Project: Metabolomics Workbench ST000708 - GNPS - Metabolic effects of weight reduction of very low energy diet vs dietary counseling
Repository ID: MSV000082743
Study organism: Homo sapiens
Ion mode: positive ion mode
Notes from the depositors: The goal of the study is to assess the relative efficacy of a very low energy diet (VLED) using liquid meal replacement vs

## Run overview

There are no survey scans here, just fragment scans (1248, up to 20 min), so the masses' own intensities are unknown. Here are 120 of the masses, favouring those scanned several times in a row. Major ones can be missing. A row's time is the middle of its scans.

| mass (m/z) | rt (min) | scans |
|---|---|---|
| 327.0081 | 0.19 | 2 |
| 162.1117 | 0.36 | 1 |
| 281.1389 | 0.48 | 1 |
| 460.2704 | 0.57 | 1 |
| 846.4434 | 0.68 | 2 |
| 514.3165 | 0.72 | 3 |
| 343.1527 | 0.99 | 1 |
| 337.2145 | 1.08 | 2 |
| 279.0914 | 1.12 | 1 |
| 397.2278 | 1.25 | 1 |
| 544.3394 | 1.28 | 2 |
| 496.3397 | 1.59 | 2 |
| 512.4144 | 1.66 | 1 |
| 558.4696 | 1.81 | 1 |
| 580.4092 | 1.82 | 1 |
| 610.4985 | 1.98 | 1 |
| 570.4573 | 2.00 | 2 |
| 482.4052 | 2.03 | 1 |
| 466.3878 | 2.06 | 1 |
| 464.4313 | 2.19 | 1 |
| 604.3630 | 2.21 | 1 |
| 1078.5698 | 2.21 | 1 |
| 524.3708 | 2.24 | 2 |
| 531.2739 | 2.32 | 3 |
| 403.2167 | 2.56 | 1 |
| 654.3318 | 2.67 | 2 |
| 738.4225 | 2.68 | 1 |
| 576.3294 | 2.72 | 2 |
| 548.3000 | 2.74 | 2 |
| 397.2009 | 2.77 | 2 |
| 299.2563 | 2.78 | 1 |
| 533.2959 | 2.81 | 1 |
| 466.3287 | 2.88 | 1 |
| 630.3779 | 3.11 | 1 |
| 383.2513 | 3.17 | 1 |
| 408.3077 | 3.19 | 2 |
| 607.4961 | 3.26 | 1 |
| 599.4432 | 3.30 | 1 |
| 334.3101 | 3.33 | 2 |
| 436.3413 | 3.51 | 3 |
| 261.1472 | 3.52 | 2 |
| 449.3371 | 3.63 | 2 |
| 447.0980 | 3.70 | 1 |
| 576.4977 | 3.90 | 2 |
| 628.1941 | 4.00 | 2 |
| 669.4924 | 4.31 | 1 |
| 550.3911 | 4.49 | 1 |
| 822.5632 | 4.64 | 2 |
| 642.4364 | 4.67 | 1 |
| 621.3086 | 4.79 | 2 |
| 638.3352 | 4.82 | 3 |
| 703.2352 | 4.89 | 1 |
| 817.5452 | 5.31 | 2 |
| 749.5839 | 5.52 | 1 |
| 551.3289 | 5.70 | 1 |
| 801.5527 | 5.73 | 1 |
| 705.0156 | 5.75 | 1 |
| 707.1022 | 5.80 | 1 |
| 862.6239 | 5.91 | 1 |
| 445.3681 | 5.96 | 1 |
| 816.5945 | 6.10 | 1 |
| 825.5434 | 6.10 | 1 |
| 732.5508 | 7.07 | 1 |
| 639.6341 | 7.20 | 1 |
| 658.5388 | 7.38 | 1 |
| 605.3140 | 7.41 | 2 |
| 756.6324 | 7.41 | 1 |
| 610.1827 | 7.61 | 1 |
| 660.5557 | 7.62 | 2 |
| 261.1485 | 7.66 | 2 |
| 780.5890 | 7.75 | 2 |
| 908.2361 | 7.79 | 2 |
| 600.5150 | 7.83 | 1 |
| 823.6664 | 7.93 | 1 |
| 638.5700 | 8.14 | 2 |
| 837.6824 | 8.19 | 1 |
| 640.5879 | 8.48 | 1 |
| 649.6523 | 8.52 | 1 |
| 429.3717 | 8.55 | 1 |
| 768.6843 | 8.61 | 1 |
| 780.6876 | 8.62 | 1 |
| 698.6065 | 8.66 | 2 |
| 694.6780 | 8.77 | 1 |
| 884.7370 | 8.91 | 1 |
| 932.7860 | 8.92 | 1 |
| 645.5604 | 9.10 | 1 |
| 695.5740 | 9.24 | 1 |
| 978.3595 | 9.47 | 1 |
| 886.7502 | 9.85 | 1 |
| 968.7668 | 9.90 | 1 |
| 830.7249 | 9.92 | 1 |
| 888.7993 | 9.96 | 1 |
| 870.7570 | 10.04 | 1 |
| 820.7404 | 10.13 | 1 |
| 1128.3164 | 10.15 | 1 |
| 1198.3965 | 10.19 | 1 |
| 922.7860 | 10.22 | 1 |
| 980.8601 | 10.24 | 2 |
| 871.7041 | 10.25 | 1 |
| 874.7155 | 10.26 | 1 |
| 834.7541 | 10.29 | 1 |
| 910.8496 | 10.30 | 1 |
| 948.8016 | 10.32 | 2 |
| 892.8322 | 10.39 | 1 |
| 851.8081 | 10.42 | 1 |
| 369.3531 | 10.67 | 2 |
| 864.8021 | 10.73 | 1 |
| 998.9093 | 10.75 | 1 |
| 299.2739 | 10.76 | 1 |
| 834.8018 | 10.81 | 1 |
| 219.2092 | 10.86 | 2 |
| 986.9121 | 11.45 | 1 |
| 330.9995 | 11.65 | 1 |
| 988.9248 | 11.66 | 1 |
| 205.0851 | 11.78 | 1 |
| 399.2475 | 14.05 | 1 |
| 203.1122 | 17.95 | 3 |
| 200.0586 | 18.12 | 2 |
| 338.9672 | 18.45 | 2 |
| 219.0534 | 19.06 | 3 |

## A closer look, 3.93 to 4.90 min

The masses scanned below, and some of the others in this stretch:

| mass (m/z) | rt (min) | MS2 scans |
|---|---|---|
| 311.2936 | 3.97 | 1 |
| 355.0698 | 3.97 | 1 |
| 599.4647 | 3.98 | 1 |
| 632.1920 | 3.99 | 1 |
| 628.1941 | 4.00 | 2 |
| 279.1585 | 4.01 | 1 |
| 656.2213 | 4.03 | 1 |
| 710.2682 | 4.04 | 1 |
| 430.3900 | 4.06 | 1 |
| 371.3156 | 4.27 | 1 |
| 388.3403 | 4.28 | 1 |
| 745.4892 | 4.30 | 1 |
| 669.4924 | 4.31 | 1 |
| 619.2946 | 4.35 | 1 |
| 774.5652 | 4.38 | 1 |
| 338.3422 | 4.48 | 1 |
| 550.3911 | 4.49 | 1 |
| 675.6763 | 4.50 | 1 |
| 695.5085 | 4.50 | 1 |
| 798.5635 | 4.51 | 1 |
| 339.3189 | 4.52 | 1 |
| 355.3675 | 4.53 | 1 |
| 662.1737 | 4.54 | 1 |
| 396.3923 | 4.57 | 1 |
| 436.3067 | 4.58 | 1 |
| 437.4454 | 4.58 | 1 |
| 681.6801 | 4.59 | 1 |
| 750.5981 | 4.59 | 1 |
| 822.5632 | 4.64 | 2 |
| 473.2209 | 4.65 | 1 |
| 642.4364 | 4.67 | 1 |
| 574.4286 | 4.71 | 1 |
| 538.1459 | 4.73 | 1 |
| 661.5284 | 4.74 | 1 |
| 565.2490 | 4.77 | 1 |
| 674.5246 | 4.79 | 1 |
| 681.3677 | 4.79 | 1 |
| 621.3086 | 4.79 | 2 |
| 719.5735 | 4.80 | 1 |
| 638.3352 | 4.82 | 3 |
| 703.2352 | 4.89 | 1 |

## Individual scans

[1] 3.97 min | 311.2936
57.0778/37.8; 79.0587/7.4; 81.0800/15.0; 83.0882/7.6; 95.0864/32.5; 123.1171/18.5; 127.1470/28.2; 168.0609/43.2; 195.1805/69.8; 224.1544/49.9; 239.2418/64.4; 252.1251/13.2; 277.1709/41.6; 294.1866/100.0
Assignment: By mass alone: 127.1470 C9H19+, 123.1171 C9H15+, 95.0864 C7H11+. Formula: undetermined. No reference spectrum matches.

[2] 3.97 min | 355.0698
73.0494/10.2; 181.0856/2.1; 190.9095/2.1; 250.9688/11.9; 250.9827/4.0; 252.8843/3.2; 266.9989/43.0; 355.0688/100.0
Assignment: Reads as siloxane background ion. Confidence 0.95.

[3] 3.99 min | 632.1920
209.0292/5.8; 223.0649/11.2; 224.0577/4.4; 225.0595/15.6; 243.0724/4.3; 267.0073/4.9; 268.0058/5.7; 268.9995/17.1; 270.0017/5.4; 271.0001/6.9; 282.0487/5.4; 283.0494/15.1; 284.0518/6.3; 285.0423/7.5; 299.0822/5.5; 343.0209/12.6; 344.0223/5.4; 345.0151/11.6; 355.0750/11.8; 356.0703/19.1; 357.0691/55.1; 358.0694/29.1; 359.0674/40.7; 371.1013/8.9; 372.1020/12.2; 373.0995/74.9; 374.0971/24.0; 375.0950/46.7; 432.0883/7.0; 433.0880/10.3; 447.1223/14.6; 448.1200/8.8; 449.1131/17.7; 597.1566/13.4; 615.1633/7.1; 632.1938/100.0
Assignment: Mass differences fit H2O + NH3 to 597.1566. Candidate ion formulas, none certain: C25H34N3O16+, score 0.08. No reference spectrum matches.

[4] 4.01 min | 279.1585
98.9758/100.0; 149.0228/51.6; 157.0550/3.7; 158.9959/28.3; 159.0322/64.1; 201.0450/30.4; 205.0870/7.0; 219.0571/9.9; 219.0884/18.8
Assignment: Reads as calcium adduct ion (CaC10H27N2O4+). Confidence 0.73.

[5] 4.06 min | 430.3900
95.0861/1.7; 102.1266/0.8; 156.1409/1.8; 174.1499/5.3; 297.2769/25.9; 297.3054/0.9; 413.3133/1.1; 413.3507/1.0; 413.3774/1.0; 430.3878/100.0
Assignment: Likely formula C25H51NO4 ([M+H]+, ion C25H52NO4+). Confidence 0.94. Class: Fatty Acyls.
Candidates for C25H51NO4 [M+H]+, with the chance of each: CCCCCCCCCCCCCCCC(=O)OC(C)CN(CC(C)O)CC(C)O (in silico): 0.17; none of these: 0.83
Annotated peaks: m/z 95.0861 C7H11+; m/z 174.1499 C9H20NO2+; m/z 297.2769 C19H37O2+; m/z 430.3878 C25H52NO4+ (precursor)

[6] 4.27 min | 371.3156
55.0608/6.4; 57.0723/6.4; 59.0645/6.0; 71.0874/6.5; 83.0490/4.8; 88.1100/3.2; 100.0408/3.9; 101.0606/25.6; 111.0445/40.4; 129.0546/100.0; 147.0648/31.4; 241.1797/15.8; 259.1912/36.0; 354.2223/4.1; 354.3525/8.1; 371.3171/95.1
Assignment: [M+H]+, C22H42O4, CCCCC(CC)COC(=O)CCCCC(=O)OCC(CC)CCCC, Di(2-ethylhexyl) adipate [level 2].
Annotated peaks: m/z 83.0490 C5H7O+; m/z 101.0606 C5H9O2+; m/z 111.0445 C6H7O2+; m/z 129.0546 C6H9O3+; m/z 147.0648 C6H11O4+; m/z 241.1797 C14H25O3+ from *C(=O)CCCCC(=O)OCC(CC)CCCC; m/z 259.1912 C14H27O4+ from *OC(=O)CCCCC(=O)OCC(CC)CCCC; m/z 371.3171 C22H43O4+ (precursor)

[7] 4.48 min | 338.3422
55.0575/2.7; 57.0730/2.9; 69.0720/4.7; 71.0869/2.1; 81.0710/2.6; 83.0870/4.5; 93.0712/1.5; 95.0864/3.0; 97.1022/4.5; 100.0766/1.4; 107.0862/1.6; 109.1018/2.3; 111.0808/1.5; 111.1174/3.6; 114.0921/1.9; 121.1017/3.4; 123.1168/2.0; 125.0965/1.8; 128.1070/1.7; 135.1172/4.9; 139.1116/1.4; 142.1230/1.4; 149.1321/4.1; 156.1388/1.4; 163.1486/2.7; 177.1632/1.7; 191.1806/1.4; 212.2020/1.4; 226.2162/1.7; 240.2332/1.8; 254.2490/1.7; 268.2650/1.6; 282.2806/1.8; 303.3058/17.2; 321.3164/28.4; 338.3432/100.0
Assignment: C22H43NO, seen as [M+H]+: FA 22:1 amide. Compound class: fatty acid amide.
Annotated peaks: m/z 71.0869 C5H11+; m/z 81.0710 C6H9+; m/z 93.0712 C7H9+; m/z 95.0864 C7H11+; m/z 97.1022 C7H13+; m/z 100.0766 C5H10NO+; m/z 107.0862 C8H11+; m/z 109.1018 C8H13+; m/z 111.0808 C7H11O+; m/z 111.1174 C8H15+; m/z 114.0921 C6H12NO+; m/z 121.1017 C9H13+; m/z 123.1168 C9H15+; m/z 125.0965 C8H13O+; m/z 128.1070 C7H14NO+; m/z 135.1172 C10H15+; m/z 139.1116 C9H15O+; m/z 142.1230 C8H16NO+; m/z 149.1321 C11H17+; m/z 156.1388 C9H18NO+; m/z 163.1486 C12H19+; m/z 177.1632 C13H21+; m/z 212.2020 C13H26NO+; m/z 226.2162 C14H28NO+; m/z 240.2332 C15H30NO+ (loss of C7H14); m/z 254.2490 C16H32NO+ (loss of C6H12); m/z 303.3058 C22H39+ (loss of H2O + NH3); m/z 321.3164 C22H41O+ (loss of NH3); m/z 338.3432 C22H44NO+ (precursor)

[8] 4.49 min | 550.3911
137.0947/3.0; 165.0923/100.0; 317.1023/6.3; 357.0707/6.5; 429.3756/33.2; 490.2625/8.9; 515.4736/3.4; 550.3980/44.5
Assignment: Candidate ion formulas, none certain: C35H52NO4+, score 0.17. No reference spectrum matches.

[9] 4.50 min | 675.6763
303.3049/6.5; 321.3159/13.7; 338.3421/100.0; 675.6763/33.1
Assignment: Appears at about the same time as scan 7, and together they fit one molecule, C22H43NO, as [M+H]+ there and [2M+H]+ here. So this ion is probably C44H87N2O2+.
Annotated peaks: m/z 303.3049 C22H39+; m/z 321.3159 C22H41O+; m/z 338.3421 C22H44NO+; m/z 675.6763 C44H87N2O2+ (precursor)

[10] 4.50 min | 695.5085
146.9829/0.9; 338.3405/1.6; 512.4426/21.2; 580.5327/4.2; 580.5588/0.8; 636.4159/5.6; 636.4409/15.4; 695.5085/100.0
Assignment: [M+Na]+ of SM 32:2;O2, C37H73N2O6P. Confidence 0.94.
Annotated peaks: m/z 146.9829 C2H5NaO4P+; m/z 338.3405 C22H44NO+; m/z 636.4409 C34H64NNaO6P+ (loss of C3H9N); m/z 695.5085 C37H73N2NaO6P+ (precursor)

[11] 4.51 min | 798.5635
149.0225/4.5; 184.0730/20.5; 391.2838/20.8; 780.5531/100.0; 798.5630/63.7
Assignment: Likely formula C44H80NO9P ([M+H]+, ion C44H81NO9P+). Confidence 0.91. Class: Glycerophospholipids.
Annotated peaks: m/z 149.0225 C8H5O3+; m/z 184.0730 C5H15NO4P+; m/z 391.2838 C24H39O4+; m/z 780.5531 C44H79NO8P+ (loss of H2O); m/z 798.5630 C44H81NO9P+ (precursor)

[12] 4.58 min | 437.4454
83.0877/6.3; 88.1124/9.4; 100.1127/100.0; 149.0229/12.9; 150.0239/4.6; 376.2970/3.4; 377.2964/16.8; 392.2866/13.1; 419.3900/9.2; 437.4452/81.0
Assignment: Likely formula C28H56N2O ([M+H]+, ion C28H57N2O+). Confidence 0.95.
Annotated peaks: m/z 88.1124 C5H14N+; m/z 100.1127 C6H14N+; m/z 437.4452 C28H57N2O+ (precursor)

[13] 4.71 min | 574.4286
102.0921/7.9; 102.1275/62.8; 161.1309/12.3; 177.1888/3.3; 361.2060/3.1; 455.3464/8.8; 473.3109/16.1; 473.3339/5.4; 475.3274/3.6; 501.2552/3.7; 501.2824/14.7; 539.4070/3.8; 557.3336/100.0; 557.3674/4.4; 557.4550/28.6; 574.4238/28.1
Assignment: By mass alone: 102.1275 C6H16N+, 102.0921 C5H12NO+. Formula: undetermined. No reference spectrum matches.

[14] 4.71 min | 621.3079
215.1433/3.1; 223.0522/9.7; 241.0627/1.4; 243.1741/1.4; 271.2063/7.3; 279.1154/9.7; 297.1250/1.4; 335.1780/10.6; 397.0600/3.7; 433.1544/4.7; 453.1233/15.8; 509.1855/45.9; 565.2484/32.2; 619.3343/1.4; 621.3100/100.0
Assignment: Likely formula C33H50O7P2 ([M+H]+, ion C33H51O7P2+). Confidence 0.95. Class: Benzene and substituted derivatives.
Annotated peaks: m/z 215.1433 C15H19O+; m/z 223.0522 C11H12O3P+; m/z 271.2063 C19H27O+; m/z 397.0600 C17H19O7P2+; m/z 433.1544 C19H31O7P2+; m/z 453.1233 C21H27O7P2+; m/z 509.1855 C25H35O7P2+; m/z 565.2484 C29H43O7P2+ (loss of C4H8); m/z 621.3100 C33H51O7P2+ (precursor)

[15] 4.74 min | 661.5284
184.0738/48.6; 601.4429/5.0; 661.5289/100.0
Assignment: Fragments are those of a sphingomyelin. Mass fits SM 31:1;O2, C36H73N2O6P, as [M+H]+.
Annotated peaks: m/z 184.0738 C5H15NO4P+; m/z 661.5289 C36H74N2O6P+ (precursor)

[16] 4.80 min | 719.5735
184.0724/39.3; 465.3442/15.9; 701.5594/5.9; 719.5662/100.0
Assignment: Likely formula C39H79N2O7P ([M+H]+, ion C39H80N2O7P+). Confidence 0.92.
Annotated peaks: m/z 184.0724 C5H15NO4P+; m/z 465.3442 C23H50N2O5P+; m/z 701.5594 C39H78N2O6P+ (loss of H2O); m/z 719.5662 C39H80N2O7P+ (precursor)

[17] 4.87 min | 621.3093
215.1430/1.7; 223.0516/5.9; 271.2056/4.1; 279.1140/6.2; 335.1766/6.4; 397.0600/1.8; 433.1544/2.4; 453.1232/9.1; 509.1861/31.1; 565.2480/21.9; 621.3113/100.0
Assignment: Likely formula C33H50O7P2 ([M+H]+, ion C33H51O7P2+). Confidence 0.94. Class: Benzene and substituted derivatives.
Annotated peaks: m/z 215.1430 C15H19O+; m/z 271.2056 C19H27O+; m/z 397.0600 C17H19O7P2+; m/z 433.1544 C19H31O7P2+; m/z 453.1232 C21H27O7P2+; m/z 509.1861 C25H35O7P2+; m/z 565.2480 C29H43O7P2+ (loss of C4H8); m/z 621.3113 C33H51O7P2+ (precursor)

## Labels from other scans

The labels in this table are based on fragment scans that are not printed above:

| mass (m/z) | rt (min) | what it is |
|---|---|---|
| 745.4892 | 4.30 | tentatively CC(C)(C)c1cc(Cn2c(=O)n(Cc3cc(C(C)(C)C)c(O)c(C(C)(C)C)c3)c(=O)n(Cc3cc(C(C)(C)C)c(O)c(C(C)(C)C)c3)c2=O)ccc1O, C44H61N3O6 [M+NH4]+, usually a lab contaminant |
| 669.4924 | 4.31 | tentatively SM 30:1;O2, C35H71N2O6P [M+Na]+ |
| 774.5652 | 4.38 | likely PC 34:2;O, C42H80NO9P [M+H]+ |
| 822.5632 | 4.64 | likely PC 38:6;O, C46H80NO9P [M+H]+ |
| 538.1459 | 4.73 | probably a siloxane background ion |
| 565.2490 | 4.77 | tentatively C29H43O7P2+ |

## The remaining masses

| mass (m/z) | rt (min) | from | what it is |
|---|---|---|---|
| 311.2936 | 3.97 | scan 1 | unlabelled |
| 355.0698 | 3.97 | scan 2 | probably a siloxane background ion |
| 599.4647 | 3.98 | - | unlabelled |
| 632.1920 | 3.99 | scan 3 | unlabelled |
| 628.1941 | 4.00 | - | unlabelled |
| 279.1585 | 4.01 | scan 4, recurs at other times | probably a calcium adduct ion (perhaps background, or a peak's tail) |
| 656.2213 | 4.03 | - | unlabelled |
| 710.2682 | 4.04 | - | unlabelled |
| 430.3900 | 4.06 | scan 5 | probably C25H51NO4 [M+H]+ |
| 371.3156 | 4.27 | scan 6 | putatively Di(2-ethylhexyl) adipate, C22H42O4 [M+H]+, usually a lab contaminant |
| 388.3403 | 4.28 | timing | probably [M+NH4]+ of the molecule that gives 371.3156 (putatively Di(2-ethylhexyl) adipate), usually a lab contaminant |
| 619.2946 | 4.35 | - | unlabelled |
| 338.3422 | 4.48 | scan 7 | putatively FA 22:1 amide, C22H43NO [M+H]+, usually a lab contaminant |
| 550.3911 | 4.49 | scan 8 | unlabelled |
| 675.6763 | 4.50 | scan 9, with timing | probably [2M+H]+ of the molecule that gives 338.3422 (putatively FA 22:1 amide), usually a lab contaminant |
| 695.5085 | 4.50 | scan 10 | SM 32:2;O2, C37H73N2O6P [M+Na]+ |
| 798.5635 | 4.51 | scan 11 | probably C44H80NO9P [M+H]+ |
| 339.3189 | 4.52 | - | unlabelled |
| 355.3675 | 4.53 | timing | probably [M+NH4]+ of the molecule that gives 338.3422 (putatively FA 22:1 amide), usually a lab contaminant |
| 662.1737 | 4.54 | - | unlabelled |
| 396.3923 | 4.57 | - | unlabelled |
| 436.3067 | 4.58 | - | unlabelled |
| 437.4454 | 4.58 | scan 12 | probably C28H56N2O [M+H]+ |
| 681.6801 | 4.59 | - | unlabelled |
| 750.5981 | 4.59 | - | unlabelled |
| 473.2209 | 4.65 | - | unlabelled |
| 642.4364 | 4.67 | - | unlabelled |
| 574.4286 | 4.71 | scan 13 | unlabelled |
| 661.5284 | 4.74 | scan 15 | SM 31:1;O2, C36H73N2O6P [M+H]+ |
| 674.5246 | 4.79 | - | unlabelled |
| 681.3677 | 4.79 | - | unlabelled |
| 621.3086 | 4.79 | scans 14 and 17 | probably C33H50O7P2 [M+H]+ |
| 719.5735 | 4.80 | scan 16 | probably C39H79N2O7P [M+H]+ |
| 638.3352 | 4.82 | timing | probably [M+NH4]+ of the molecule that gives 621.3086 (C33H50O7P2) |
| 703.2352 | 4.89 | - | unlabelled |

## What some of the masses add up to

- At 4.27 min, 2 masses probably come from one molecule, putatively Di(2-ethylhexyl) adipate (C22H42O4), usually a lab contaminant: 371.3156 [M+H]+ and 388.3403 [M+NH4]+.
- At 4.48 min, 3 masses probably come from one molecule, putatively FA 22:1 amide (C22H43NO), usually a lab contaminant: 338.3422 [M+H]+, 355.3675 [M+NH4]+ and 675.6763 [2M+H]+.
- At 4.79 min, 2 masses probably come from one molecule, C33H50O7P2: 621.3086 [M+H]+ and 638.3352 [M+NH4]+.